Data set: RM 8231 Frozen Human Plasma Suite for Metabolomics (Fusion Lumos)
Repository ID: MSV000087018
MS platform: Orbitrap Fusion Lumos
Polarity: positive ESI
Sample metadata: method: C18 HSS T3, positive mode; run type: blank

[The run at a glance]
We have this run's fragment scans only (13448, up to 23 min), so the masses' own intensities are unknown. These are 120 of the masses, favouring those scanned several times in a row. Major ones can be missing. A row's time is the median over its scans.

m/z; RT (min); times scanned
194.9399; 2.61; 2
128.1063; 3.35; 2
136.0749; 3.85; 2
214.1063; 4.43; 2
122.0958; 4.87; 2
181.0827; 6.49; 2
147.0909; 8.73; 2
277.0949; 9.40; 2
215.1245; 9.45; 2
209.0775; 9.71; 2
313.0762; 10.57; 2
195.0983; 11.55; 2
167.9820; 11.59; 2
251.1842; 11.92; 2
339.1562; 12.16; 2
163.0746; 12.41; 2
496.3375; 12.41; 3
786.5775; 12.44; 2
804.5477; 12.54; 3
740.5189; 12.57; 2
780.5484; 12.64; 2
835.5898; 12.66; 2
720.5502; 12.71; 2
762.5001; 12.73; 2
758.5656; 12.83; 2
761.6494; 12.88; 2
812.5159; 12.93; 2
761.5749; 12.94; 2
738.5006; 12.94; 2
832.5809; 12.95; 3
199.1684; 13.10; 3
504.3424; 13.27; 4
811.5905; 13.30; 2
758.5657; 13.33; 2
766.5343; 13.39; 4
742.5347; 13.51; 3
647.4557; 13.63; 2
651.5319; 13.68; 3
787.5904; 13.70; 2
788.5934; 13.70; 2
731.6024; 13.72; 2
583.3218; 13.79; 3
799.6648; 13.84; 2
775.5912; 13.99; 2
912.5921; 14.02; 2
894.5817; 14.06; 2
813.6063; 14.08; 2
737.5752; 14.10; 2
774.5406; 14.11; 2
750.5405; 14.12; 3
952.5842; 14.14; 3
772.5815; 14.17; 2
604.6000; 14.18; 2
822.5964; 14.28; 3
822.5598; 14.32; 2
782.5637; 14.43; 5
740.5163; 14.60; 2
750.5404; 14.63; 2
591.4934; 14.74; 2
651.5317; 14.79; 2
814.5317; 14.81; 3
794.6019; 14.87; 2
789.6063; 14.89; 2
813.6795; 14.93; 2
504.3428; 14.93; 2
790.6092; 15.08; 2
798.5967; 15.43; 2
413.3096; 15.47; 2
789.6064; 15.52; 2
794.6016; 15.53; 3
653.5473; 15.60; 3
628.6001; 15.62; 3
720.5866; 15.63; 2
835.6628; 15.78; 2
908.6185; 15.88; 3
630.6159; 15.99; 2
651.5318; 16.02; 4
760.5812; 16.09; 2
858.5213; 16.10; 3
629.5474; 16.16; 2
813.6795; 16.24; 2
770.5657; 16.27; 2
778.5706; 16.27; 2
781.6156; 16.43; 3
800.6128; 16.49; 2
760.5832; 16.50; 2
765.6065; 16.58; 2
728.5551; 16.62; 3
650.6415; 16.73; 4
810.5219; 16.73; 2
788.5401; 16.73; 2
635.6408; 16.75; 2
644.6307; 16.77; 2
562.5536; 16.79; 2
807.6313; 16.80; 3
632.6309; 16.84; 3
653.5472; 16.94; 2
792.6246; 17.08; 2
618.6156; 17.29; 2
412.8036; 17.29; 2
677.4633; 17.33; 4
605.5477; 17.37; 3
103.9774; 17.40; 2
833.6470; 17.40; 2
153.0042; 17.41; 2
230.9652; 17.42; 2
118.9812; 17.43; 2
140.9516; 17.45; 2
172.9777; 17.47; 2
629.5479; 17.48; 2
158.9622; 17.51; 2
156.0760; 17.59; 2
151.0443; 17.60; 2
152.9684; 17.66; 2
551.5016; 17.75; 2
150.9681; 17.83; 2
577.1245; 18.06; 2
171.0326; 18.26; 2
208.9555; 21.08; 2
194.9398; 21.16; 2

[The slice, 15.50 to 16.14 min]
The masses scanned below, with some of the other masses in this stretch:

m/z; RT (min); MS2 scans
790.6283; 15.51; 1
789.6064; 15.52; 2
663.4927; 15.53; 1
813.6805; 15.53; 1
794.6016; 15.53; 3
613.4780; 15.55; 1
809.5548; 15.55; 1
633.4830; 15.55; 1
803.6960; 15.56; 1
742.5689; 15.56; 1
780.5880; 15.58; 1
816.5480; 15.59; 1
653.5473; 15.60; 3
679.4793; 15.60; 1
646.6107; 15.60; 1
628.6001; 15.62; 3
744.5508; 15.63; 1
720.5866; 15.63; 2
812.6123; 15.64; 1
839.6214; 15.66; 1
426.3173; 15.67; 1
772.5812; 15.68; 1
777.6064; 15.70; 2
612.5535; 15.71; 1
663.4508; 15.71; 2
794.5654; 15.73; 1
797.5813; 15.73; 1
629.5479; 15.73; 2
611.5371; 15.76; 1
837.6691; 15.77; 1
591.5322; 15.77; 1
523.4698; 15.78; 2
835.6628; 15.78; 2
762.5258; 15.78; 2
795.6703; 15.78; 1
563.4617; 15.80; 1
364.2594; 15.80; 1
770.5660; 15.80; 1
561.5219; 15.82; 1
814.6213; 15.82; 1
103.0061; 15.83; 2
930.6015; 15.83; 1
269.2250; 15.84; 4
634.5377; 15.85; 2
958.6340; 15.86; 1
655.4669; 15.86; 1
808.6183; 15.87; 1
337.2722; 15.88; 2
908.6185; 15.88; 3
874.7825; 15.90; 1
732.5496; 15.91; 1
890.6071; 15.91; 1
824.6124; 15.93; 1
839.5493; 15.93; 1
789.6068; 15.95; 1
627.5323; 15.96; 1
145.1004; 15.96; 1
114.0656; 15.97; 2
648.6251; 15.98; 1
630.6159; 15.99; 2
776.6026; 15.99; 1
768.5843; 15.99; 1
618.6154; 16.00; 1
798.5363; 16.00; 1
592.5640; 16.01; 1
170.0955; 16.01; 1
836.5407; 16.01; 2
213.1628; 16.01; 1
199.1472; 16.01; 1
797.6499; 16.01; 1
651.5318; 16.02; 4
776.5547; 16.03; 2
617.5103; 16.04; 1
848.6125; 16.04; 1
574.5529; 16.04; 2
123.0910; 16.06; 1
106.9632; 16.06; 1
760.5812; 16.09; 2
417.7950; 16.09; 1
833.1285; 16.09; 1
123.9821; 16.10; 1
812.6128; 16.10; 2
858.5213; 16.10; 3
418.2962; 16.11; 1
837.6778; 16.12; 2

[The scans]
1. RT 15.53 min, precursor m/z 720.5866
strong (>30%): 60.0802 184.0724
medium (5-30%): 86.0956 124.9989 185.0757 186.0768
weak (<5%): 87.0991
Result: ether phosphatidylcholine; PC O-32:0; C40H82NO7P; [M+H]+.
Annotated peaks:
- 60.0802 C3H10N+
- 86.0956 C5H12N+
- 124.9989 C2H6O4P+
- 184.0724 C5H15NO4P+

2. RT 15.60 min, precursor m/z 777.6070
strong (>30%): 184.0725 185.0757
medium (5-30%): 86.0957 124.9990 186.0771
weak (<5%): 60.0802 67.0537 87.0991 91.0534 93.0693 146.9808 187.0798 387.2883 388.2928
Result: Best ion formula, uncertain: C42H86N2O8P+. Another ion of the same compound would help confirm this. Confidence 0.86.
Annotated peaks:
- 60.0802 C3H10N+
- 86.0957 C5H12N+
- 124.9990 C2H6O4P+
- 184.0725 C5H15NO4P+

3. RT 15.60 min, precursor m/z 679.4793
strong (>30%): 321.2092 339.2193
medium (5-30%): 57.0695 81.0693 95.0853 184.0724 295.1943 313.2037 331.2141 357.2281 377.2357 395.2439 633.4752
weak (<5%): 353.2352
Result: Formula candidates: C36H73O7P2+ 0.61. If right, neutral C36H72O7P2, [M+H]+. Under C36H73O7P2+: assigned product ions: 633.4752 C35H71O5P2+, 395.2439 C19H41O4P2+, 377.2357 C19H39O3P2+, 357.2281 C16H39O4P2+, 339.2193 C16H37O3P2+, 331.2141 C14H37O4P2+, 313.2037 C14H35O3P2+, 95.0853 C7H11+, 81.0693 C6H9+, 57.0695 C4H9+. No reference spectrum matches.

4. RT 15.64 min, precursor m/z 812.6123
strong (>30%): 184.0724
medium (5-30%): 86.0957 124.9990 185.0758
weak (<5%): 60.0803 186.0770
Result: PC 38:3, C46H86NO8P, [M+H]+; phosphatidylcholine by its class-specific fragments.
Annotated peaks:
- 86.0957 C5H12N+
- 124.9990 C2H6O4P+
- 184.0724 C5H15NO4P+

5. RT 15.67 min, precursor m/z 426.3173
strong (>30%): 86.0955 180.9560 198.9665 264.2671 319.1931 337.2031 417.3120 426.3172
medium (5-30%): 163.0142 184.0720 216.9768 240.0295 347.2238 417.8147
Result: By mass alone: 86.0955 C5H12N+. No confident formula. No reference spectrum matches.

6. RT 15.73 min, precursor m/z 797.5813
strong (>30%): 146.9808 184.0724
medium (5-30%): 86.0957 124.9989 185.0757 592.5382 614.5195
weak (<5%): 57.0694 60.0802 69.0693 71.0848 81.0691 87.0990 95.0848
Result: Best ion formula, uncertain: C45H83NO8P+.

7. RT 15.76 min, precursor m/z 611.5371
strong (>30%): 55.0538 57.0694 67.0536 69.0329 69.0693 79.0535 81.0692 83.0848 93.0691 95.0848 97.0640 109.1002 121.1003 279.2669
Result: Formula candidates: C41H71O3+ 0.87. If right, neutral C41H70O3, [M+H]+. Under C41H71O3+: assigned product ions: 279.2669 C19H35O+, 121.1003 C9H13+, 109.1002 C8H13+, 97.0640 C6H9O+, 95.0848 C7H11+, 93.0691 C7H9+, 83.0848 C6H11+, 81.0692 C6H9+, 79.0535 C6H7+, 69.0693 C5H9+, 69.0329 C4H5O+, 67.0536 C5H7+, 57.0694 C4H9+, 55.0538 C4H7+. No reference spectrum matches.

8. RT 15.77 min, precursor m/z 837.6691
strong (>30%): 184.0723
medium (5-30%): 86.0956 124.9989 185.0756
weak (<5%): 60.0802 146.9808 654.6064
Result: Best ion formula, uncertain: C47H93N2NaO6P+. What was isolated is the M+2 isotope of that ion. Confidence 0.82.

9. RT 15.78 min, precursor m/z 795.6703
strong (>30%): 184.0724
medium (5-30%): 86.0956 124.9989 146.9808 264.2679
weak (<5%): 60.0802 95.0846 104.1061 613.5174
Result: A weak lead: SM 42:2;O2, C47H93N2O6P, [M+H-H2O]+. Another ion of the same compound would help confirm this. Confidence 0.58.
Annotated peaks:
- 86.0956 C5H12N+
- 124.9989 C2H6O4P+
- 184.0724 C5H15NO4P+

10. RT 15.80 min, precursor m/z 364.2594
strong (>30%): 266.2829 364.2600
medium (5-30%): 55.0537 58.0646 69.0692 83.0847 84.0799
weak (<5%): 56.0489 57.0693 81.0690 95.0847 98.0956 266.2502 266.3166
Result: Composition C18H39NO4P+; not identified further. Confidence 0.94.
Annotated peaks:
- 55.0537 C4H7+
- 56.0489 C3H6N+
- 57.0693 C4H9+
- 58.0646 C3H8N+
- 69.0692 C5H9+
- 83.0847 C6H11+
- 84.0799 C5H10N+
- 266.2829 C18H36N+ loss of H3PO4
- 364.2600 C18H39NO4P+ precursor

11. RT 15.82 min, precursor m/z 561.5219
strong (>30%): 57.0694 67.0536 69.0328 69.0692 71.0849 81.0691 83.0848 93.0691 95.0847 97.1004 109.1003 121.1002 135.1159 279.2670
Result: Best ion formula, uncertain: C37H69O3+. Confidence 0.70.
Annotated peaks:
- 57.0694 C4H9+
- 67.0536 C5H7+
- 69.0328 C4H5O+
- 69.0692 C5H9+
- 71.0849 C5H11+
- 81.0691 C6H9+
- 83.0848 C6H11+
- 93.0691 C7H9+
- 95.0847 C7H11+
- 97.1004 C7H13+
- 109.1003 C8H13+
- 121.1002 C9H13+
- 135.1159 C10H15+
- 279.2670 C19H35O+

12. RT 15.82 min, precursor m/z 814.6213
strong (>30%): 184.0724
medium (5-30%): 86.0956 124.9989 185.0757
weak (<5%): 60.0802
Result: Probably PC 38:3, C46H86NO8P, as [M+H]+. What was isolated is the M+2 isotope of that ion. Confidence 0.77.

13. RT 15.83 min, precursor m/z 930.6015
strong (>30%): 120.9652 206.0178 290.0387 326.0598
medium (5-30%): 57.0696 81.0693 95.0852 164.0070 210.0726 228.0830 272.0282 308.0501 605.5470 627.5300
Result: Ion C47H90NNaO13P+, likely [M+Na]+ of C47H90NO13P; structure open. Another ion of the same compound would help confirm this. Confidence 0.76.
Annotated peaks:
- 57.0696 C4H9+
- 81.0693 C6H9+
- 95.0852 C7H11+
- 164.0070 C2H8NNaO4P+
- 206.0178 C4H10NNaO5P+
- 210.0726 C8H13NNaO4+
- 228.0830 C8H15NNaO5+
- 272.0282 C8H12NNaO6P+
- 290.0387 C8H14NNaO7P+
- 605.5470 C39H73O4+

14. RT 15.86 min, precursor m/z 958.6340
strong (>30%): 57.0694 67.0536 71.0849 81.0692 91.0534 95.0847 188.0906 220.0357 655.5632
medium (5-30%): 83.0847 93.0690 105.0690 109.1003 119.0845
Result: Best ion formula, uncertain: C51H93NO13P+. Confidence 0.58.
Annotated peaks:
- 57.0694 C4H9+
- 67.0536 C5H7+
- 71.0849 C5H11+
- 81.0692 C6H9+
- 83.0847 C6H11+
- 91.0534 C7H7+
- 93.0690 C7H9+
- 95.0847 C7H11+
- 105.0690 C8H9+
- 109.1003 C8H13+
- 119.0845 C9H11+
- 188.0906 C8H14NO4+
- 220.0357 C7H11NO5P+
- 655.5632 C43H75O4+

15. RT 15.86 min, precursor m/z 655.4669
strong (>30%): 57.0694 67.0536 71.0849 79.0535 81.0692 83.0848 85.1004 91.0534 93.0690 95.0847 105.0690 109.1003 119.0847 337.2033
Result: Best ion formula, uncertain: C39H68KO5+. Another ion of the same compound would help confirm this. Confidence 0.69.
Annotated peaks:
- 57.0694 C4H9+
- 67.0536 C5H7+
- 71.0849 C5H11+
- 79.0535 C6H7+
- 81.0692 C6H9+
- 83.0848 C6H11+
- 85.1004 C6H13+
- 91.0534 C7H7+
- 93.0690 C7H9+
- 95.0847 C7H11+
- 105.0690 C8H9+
- 109.1003 C8H13+
- 119.0847 C9H11+

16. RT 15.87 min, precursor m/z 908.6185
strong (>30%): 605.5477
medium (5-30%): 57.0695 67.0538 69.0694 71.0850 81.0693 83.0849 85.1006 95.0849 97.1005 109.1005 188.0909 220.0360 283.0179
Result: Appears at about the same time as scan 13, and together they fit one molecule, C47H90NO13P, as [M+Na]+ there and [M+H]+ here. That would make the ion C47H91NO13P+.
Candidates for C47H90NO13P [M+H]+, with the chance of each:
- CCCCCCCCC=CCCCCCCCC(=O)OC(COC(=O)CCCCCCCCCCCCCCCCC)COP(=O)(O)OCCNCC1(O)OCC(O)C(O)C1O (in silico), p=0.20
- none of these, p=0.80
Annotated peaks:
- 57.0695 C4H9+
- 67.0538 C5H7+
- 69.0694 C5H9+
- 71.0850 C5H11+
- 81.0693 C6H9+
- 83.0849 C6H11+
- 85.1006 C6H13+
- 95.0849 C7H11+
- 97.1005 C7H13+
- 109.1005 C8H13+
- 188.0909 C8H14NO4+
- 220.0360 C7H11NO5P+
- 283.0179 C8H12O9P+
- 605.5477 C39H73O4+

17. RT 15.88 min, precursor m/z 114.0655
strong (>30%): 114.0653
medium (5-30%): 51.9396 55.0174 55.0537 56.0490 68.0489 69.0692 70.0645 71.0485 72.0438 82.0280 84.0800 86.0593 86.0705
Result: Ion C4H8N3O+, likely [M+H]+ of C4H7N3O; structure open.

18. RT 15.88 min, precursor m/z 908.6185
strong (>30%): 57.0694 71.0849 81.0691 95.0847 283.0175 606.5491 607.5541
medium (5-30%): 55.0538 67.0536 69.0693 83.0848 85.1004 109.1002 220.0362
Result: Comes out with scan 13, and together they fit one molecule, C47H90NO13P, as [M+Na]+ there and [M+H]+ here. So this ion is probably C47H91NO13P+.
Candidates for C47H90NO13P [M+H]+, with the chance of each:
- CCCCCCCCC=CCCCCCCCC(=O)OC(COC(=O)CCCCCCCCCCCCCCCCC)COP(=O)(O)OCCNCC1(O)OCC(O)C(O)C1O (in silico), p=0.14
- none of these, p=0.86
Annotated peaks:
- 55.0538 C4H7+
- 57.0694 C4H9+
- 67.0536 C5H7+
- 69.0693 C5H9+
- 71.0849 C5H11+
- 81.0691 C6H9+
- 83.0848 C6H11+
- 85.1004 C6H13+
- 95.0847 C7H11+
- 109.1002 C8H13+
- 220.0362 C7H11NO5P+

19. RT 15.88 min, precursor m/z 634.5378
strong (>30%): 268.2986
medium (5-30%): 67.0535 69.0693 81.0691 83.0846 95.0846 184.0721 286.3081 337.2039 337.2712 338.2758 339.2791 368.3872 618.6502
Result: Best ion formula, uncertain: C39H72NO5+. Confidence 0.83.
Annotated peaks:
- 67.0535 C5H7+
- 69.0693 C5H9+
- 81.0691 C6H9+
- 83.0846 C6H11+
- 95.0846 C7H11+
- 268.2986 C18H38N+
- 286.3081 C18H40NO+
- 337.2712 C21H37O3+
- 368.3872 C24H50NO+

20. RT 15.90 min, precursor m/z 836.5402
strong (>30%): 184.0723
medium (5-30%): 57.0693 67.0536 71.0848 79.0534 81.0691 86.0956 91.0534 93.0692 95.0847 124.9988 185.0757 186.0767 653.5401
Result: Ion C46H79NO10P+, likely [M+H]+ of C46H78NO10P; structure open. Confidence 0.73.
Annotated peaks:
- 57.0693 C4H9+
- 67.0536 C5H7+
- 71.0848 C5H11+
- 79.0534 C6H7+
- 81.0691 C6H9+
- 86.0956 C5H12N+
- 91.0534 C7H7+
- 93.0692 C7H9+
- 95.0847 C7H11+
- 124.9988 C2H6O4P+
- 184.0723 C5H15NO4P+

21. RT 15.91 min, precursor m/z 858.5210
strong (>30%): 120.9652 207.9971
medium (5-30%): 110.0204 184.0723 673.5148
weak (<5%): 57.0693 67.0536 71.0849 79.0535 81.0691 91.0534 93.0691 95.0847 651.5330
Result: A weak lead: PS 40:6, C46H78NO10P, [M+Na]+. Another ion of the same compound would help confirm this. Confidence 0.70.
Annotated peaks:
- 57.0693 C4H9+
- 67.0536 C5H7+
- 95.0847 C7H11+
- 110.0204 C3H5NNaO2+
- 207.9971 C3H8NNaO6P+

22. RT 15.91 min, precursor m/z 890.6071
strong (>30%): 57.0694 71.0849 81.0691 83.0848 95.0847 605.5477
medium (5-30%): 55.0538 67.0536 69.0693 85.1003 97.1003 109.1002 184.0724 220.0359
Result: Best ion formula, uncertain: C47H89NO12P+. Another ion of the same compound would help confirm this. Confidence 0.77.
Annotated peaks:
- 55.0538 C4H7+
- 57.0694 C4H9+
- 67.0536 C5H7+
- 69.0693 C5H9+
- 71.0849 C5H11+
- 81.0691 C6H9+
- 83.0848 C6H11+
- 85.1003 C6H13+
- 95.0847 C7H11+
- 97.1003 C7H13+
- 109.1002 C8H13+
- 184.0724 C5H15NO4P+
- 220.0359 C7H11NO5P+
- 605.5477 C39H73O4+

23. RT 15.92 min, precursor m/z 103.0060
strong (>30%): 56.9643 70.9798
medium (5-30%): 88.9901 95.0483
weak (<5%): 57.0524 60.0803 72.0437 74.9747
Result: Likely inorganic or metal-containing ion. Confidence 0.80.

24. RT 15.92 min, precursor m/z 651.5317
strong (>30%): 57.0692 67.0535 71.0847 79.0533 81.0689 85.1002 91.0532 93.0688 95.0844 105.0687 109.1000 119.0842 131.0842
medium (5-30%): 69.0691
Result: Best ion formula, uncertain: C43H71O4+.
Annotated peaks:
- 57.0692 C4H9+
- 67.0535 C5H7+
- 69.0691 C5H9+
- 71.0847 C5H11+
- 79.0533 C6H7+
- 81.0689 C6H9+
- 85.1002 C6H13+
- 91.0532 C7H7+
- 93.0688 C7H9+
- 95.0844 C7H11+
- 105.0687 C8H9+
- 109.1000 C8H13+
- 119.0842 C9H11+
- 131.0842 C10H11+

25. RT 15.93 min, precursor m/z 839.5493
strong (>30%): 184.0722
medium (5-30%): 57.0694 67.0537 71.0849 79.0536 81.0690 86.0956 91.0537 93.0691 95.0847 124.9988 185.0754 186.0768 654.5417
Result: By mass alone: 95.0847 C7H11+, 93.0691 C7H9+, 91.0537 C7H7+, 86.0956 C5H12N+, 81.0690 C6H9+, 79.0536 C6H7+, 71.0849 C5H11+, 67.0537 C5H7+, 57.0694 C4H9+. No confident formula. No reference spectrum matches.

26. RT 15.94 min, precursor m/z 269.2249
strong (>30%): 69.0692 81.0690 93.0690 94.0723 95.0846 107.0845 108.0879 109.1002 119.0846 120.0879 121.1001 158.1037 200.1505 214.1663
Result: Best ion formula, uncertain: C20H29+. Possibly formed in the source. Confidence 0.59.
Annotated peaks:
- 69.0692 C5H9+
- 81.0690 C6H9+
- 93.0690 C7H9+
- 95.0846 C7H11+
- 107.0845 C8H11+
- 109.1002 C8H13+
- 119.0846 C9H11+
- 121.1001 C9H13+

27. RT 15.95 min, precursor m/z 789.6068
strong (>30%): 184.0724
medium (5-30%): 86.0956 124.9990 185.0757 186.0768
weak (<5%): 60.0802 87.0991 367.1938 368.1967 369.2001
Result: Best ion formula, uncertain: C43H86N2O8P+. Another ion of the same compound would help confirm this. Confidence 0.58.
Annotated peaks:
- 60.0802 C3H10N+
- 86.0956 C5H12N+
- 124.9990 C2H6O4P+
- 184.0724 C5H15NO4P+

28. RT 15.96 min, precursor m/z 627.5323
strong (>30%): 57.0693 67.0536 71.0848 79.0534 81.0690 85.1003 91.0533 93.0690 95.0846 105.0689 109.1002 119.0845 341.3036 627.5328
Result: Best ion formula, uncertain: C41H71O4+. Confidence 0.51.
Annotated peaks:
- 57.0693 C4H9+
- 67.0536 C5H7+
- 71.0848 C5H11+
- 79.0534 C6H7+
- 81.0690 C6H9+
- 85.1003 C6H13+
- 91.0533 C7H7+
- 93.0690 C7H9+
- 95.0846 C7H11+
- 105.0689 C8H9+
- 109.1002 C8H13+
- 119.0845 C9H11+
- 341.3036 C21H41O3+
- 627.5328 C41H71O4+ precursor

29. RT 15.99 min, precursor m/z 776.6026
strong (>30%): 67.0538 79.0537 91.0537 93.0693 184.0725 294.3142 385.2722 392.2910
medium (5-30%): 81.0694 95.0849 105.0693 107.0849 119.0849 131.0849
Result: By mass alone: 131.0849 C10H11+, 119.0849 C9H11+, 107.0849 C8H11+, 105.0693 C8H9+, 95.0849 C7H11+, 93.0693 C7H9+, 91.0537 C7H7+, 81.0694 C6H9+, 79.0537 C6H7+, 67.0538 C5H7+. Commonly read as 91.0537 (benzyl or tropylium), though other structures fit. No confident formula. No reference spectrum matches.

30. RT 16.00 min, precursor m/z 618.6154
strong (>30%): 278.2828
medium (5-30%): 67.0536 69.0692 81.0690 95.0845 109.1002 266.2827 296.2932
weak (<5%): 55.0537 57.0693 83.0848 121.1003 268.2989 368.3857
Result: A weak lead: Cer 41:1;O2, C41H81NO3, [M+H-H2O]+. Confidence 0.58.
Annotated peaks:
- 57.0693 C4H9+
- 67.0536 C5H7+
- 69.0692 C5H9+
- 81.0690 C6H9+
- 83.0848 C6H11+
- 95.0845 C7H11+
- 109.1002 C8H13+
- 266.2827 C18H36N+
- 268.2989 C18H38N+
- 278.2828 C19H36N+
- 296.2932 C19H38NO+

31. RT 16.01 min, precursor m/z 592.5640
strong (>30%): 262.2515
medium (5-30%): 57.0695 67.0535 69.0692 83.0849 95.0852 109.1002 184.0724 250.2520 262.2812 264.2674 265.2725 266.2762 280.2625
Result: A weak lead: Cer 38:2;O2, C38H73NO3, [M+H]+. Confidence 0.65.
Annotated peaks:
- 57.0695 C4H9+
- 67.0535 C5H7+
- 69.0692 C5H9+
- 83.0849 C6H11+
- 95.0852 C7H11+
- 109.1002 C8H13+
- 250.2520 C17H32N+
- 262.2515 C18H32N+
- 264.2674 C18H34N+
- 280.2625 C18H34NO+

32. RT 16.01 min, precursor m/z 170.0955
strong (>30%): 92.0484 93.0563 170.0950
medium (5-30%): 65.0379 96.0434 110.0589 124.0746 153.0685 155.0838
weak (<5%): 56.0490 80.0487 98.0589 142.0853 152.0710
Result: Composition C12H12N+; not identified further. This scan alone may not settle the call. Confidence 0.98.
Annotated peaks:
- 56.0490 C3H6N+
- 65.0379 C5H5+
- 80.0487 C5H6N+ loss of C7H6
- 92.0484 C6H6N+ loss of C6H6
- 93.0563 C6H7N+•
- 153.0685 C12H9+ loss of NH3
- 170.0950 C12H12N+ precursor

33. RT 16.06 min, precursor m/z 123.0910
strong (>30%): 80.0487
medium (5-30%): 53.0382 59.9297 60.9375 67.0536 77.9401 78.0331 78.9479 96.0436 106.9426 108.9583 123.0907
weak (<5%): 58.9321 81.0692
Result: Best ion formula, uncertain: C7H11N2+. This spectrum alone may not be enough to confirm it. Confidence 0.84.
Annotated peaks:
- 53.0382 C4H5+ loss of C3H6N2
- 67.0536 C5H7+ loss of C2H4N2
- 78.0331 C5H4N+ loss of C2H7N
- 80.0487 C5H6N+ loss of C2H5N
- 123.0907 C7H11N2+ precursor

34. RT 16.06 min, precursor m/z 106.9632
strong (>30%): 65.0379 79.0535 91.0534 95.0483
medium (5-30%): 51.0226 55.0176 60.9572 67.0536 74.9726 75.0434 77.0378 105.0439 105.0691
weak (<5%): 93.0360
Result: Losses from the precursor: CH2O2 to 60.9572. No confident formula. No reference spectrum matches.

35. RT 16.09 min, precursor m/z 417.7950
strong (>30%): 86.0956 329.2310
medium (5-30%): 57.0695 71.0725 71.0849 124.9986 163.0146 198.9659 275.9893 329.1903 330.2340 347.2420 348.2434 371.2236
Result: By mass alone: 86.0956 C5H12N+, 71.0849 C5H11+, 57.0695 C4H9+. Commonly read as 86.0956 (leucine or isoleucine immonium), though other structures fit. No confident formula. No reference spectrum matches.

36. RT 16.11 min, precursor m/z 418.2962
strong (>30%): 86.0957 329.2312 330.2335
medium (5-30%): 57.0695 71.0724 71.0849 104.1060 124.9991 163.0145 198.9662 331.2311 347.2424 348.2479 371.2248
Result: By mass alone: 104.1060 C5H14NO+, 86.0957 C5H12N+, 71.0849 C5H11+, 57.0695 C4H9+. No confident formula. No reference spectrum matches.

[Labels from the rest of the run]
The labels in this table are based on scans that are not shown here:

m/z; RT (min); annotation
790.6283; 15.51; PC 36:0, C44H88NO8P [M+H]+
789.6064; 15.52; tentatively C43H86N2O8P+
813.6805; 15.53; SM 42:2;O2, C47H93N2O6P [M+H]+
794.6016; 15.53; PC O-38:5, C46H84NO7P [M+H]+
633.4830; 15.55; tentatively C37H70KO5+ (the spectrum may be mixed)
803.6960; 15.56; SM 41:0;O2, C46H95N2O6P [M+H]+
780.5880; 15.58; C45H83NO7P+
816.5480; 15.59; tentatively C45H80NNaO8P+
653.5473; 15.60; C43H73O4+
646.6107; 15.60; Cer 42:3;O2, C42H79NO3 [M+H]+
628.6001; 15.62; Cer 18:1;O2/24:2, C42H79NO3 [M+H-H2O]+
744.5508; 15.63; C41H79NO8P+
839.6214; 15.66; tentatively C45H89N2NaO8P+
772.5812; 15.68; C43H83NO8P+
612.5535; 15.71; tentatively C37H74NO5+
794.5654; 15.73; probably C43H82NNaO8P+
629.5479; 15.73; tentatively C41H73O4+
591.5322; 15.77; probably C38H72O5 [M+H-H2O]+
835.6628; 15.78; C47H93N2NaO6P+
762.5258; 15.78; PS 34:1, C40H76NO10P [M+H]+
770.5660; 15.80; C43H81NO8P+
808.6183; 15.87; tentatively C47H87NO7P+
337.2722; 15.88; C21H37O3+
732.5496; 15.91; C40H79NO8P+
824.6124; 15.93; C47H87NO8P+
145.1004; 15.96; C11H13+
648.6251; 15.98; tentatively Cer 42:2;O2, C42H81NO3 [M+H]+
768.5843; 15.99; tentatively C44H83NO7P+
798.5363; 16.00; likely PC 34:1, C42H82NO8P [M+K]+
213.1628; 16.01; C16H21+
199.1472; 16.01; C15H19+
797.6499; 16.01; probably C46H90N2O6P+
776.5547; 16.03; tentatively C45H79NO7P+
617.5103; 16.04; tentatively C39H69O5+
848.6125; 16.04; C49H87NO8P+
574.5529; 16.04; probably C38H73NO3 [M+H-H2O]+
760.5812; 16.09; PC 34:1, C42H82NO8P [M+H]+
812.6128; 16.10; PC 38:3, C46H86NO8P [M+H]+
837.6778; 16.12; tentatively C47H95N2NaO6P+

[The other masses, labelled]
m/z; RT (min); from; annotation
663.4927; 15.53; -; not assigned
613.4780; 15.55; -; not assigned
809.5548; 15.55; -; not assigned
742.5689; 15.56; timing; probably [M+Na]+ of the molecule that gives 720.5866 (PC O-32:0)
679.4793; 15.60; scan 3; not assigned
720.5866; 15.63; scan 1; PC O-32:0, C40H82NO7P [M+H]+
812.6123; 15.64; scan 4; PC 38:3, C46H86NO8P [M+H]+
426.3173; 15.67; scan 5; not assigned
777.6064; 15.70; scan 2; tentatively C42H86N2O8P+
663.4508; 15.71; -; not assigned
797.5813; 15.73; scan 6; perhaps an isotope peak of C45H83NO8P+
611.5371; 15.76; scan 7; not assigned
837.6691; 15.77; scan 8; perhaps an isotope peak of C47H93N2NaO6P+
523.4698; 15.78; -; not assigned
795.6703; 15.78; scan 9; tentatively SM 42:2;O2, C47H93N2O6P [M+H-H2O]+
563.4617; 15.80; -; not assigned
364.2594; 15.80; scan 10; C18H39NO4P+
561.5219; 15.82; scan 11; tentatively C37H69O3+
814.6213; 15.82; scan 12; perhaps an isotope peak of C46H87NO8P+
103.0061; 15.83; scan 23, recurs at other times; probably an inorganic or metal-containing ion (perhaps background, or a peak's tail)
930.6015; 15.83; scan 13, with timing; probably [M+Na]+ of the molecule that gives 908.6185 (C47H90NO13P)
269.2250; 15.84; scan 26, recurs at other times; tentatively C20H29+ (perhaps background, or a peak's tail)
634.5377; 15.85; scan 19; tentatively C39H72NO5+
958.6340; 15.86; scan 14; tentatively C51H93NO13P+
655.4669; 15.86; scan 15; tentatively C39H68KO5+
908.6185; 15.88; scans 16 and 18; probably C47H90NO13P [M+H]+
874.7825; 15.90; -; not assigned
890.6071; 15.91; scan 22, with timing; probably [M+H-H2O]+ of the molecule that gives 908.6185 (C47H90NO13P)
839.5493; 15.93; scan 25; not assigned
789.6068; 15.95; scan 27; tentatively C43H86N2O8P+
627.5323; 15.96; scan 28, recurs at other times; tentatively C41H71O4+ (perhaps background, or a peak's tail)
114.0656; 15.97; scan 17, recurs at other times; probably C4H7N3O [M+H]+ (perhaps background, or a peak's tail)
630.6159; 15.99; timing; probably [M+H-H2O]+ of the molecule that gives 648.6251 (tentatively Cer 42:2;O2)
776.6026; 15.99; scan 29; not assigned
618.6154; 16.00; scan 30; tentatively Cer 41:1;O2, C41H81NO3 [M+H-H2O]+
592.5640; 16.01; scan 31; tentatively Cer 38:2;O2, C38H73NO3 [M+H]+
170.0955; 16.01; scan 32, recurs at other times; probably C12H12N+ (perhaps background, or a peak's tail)
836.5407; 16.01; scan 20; probably C46H78NO10P [M+H]+
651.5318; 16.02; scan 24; tentatively C43H71O4+
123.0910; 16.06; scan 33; tentatively C7H11N2+
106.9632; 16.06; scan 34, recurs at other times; not assigned (perhaps background, or a peak's tail)
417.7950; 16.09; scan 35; not assigned
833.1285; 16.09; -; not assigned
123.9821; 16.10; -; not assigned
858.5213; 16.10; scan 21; tentatively PS 40:6, C46H78NO10P [M+Na]+
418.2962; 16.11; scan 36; not assigned

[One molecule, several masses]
- At 15.63 min, 2 masses probably come from one molecule, PC O-32:0 (C40H82NO7P): 720.5866 [M+H]+ and 742.5689 [M+Na]+.
- At 15.88 min, 3 masses probably come from one molecule, C47H90NO13P: 908.6185 [M+H]+, 930.6015 [M+Na]+ and 890.6071 [M+H-H2O]+.
- At 15.98 min, 2 masses probably come from one molecule, tentatively Cer 42:2;O2 (C42H81NO3): 648.6251 [M+H]+ and 630.6159 [M+H-H2O]+.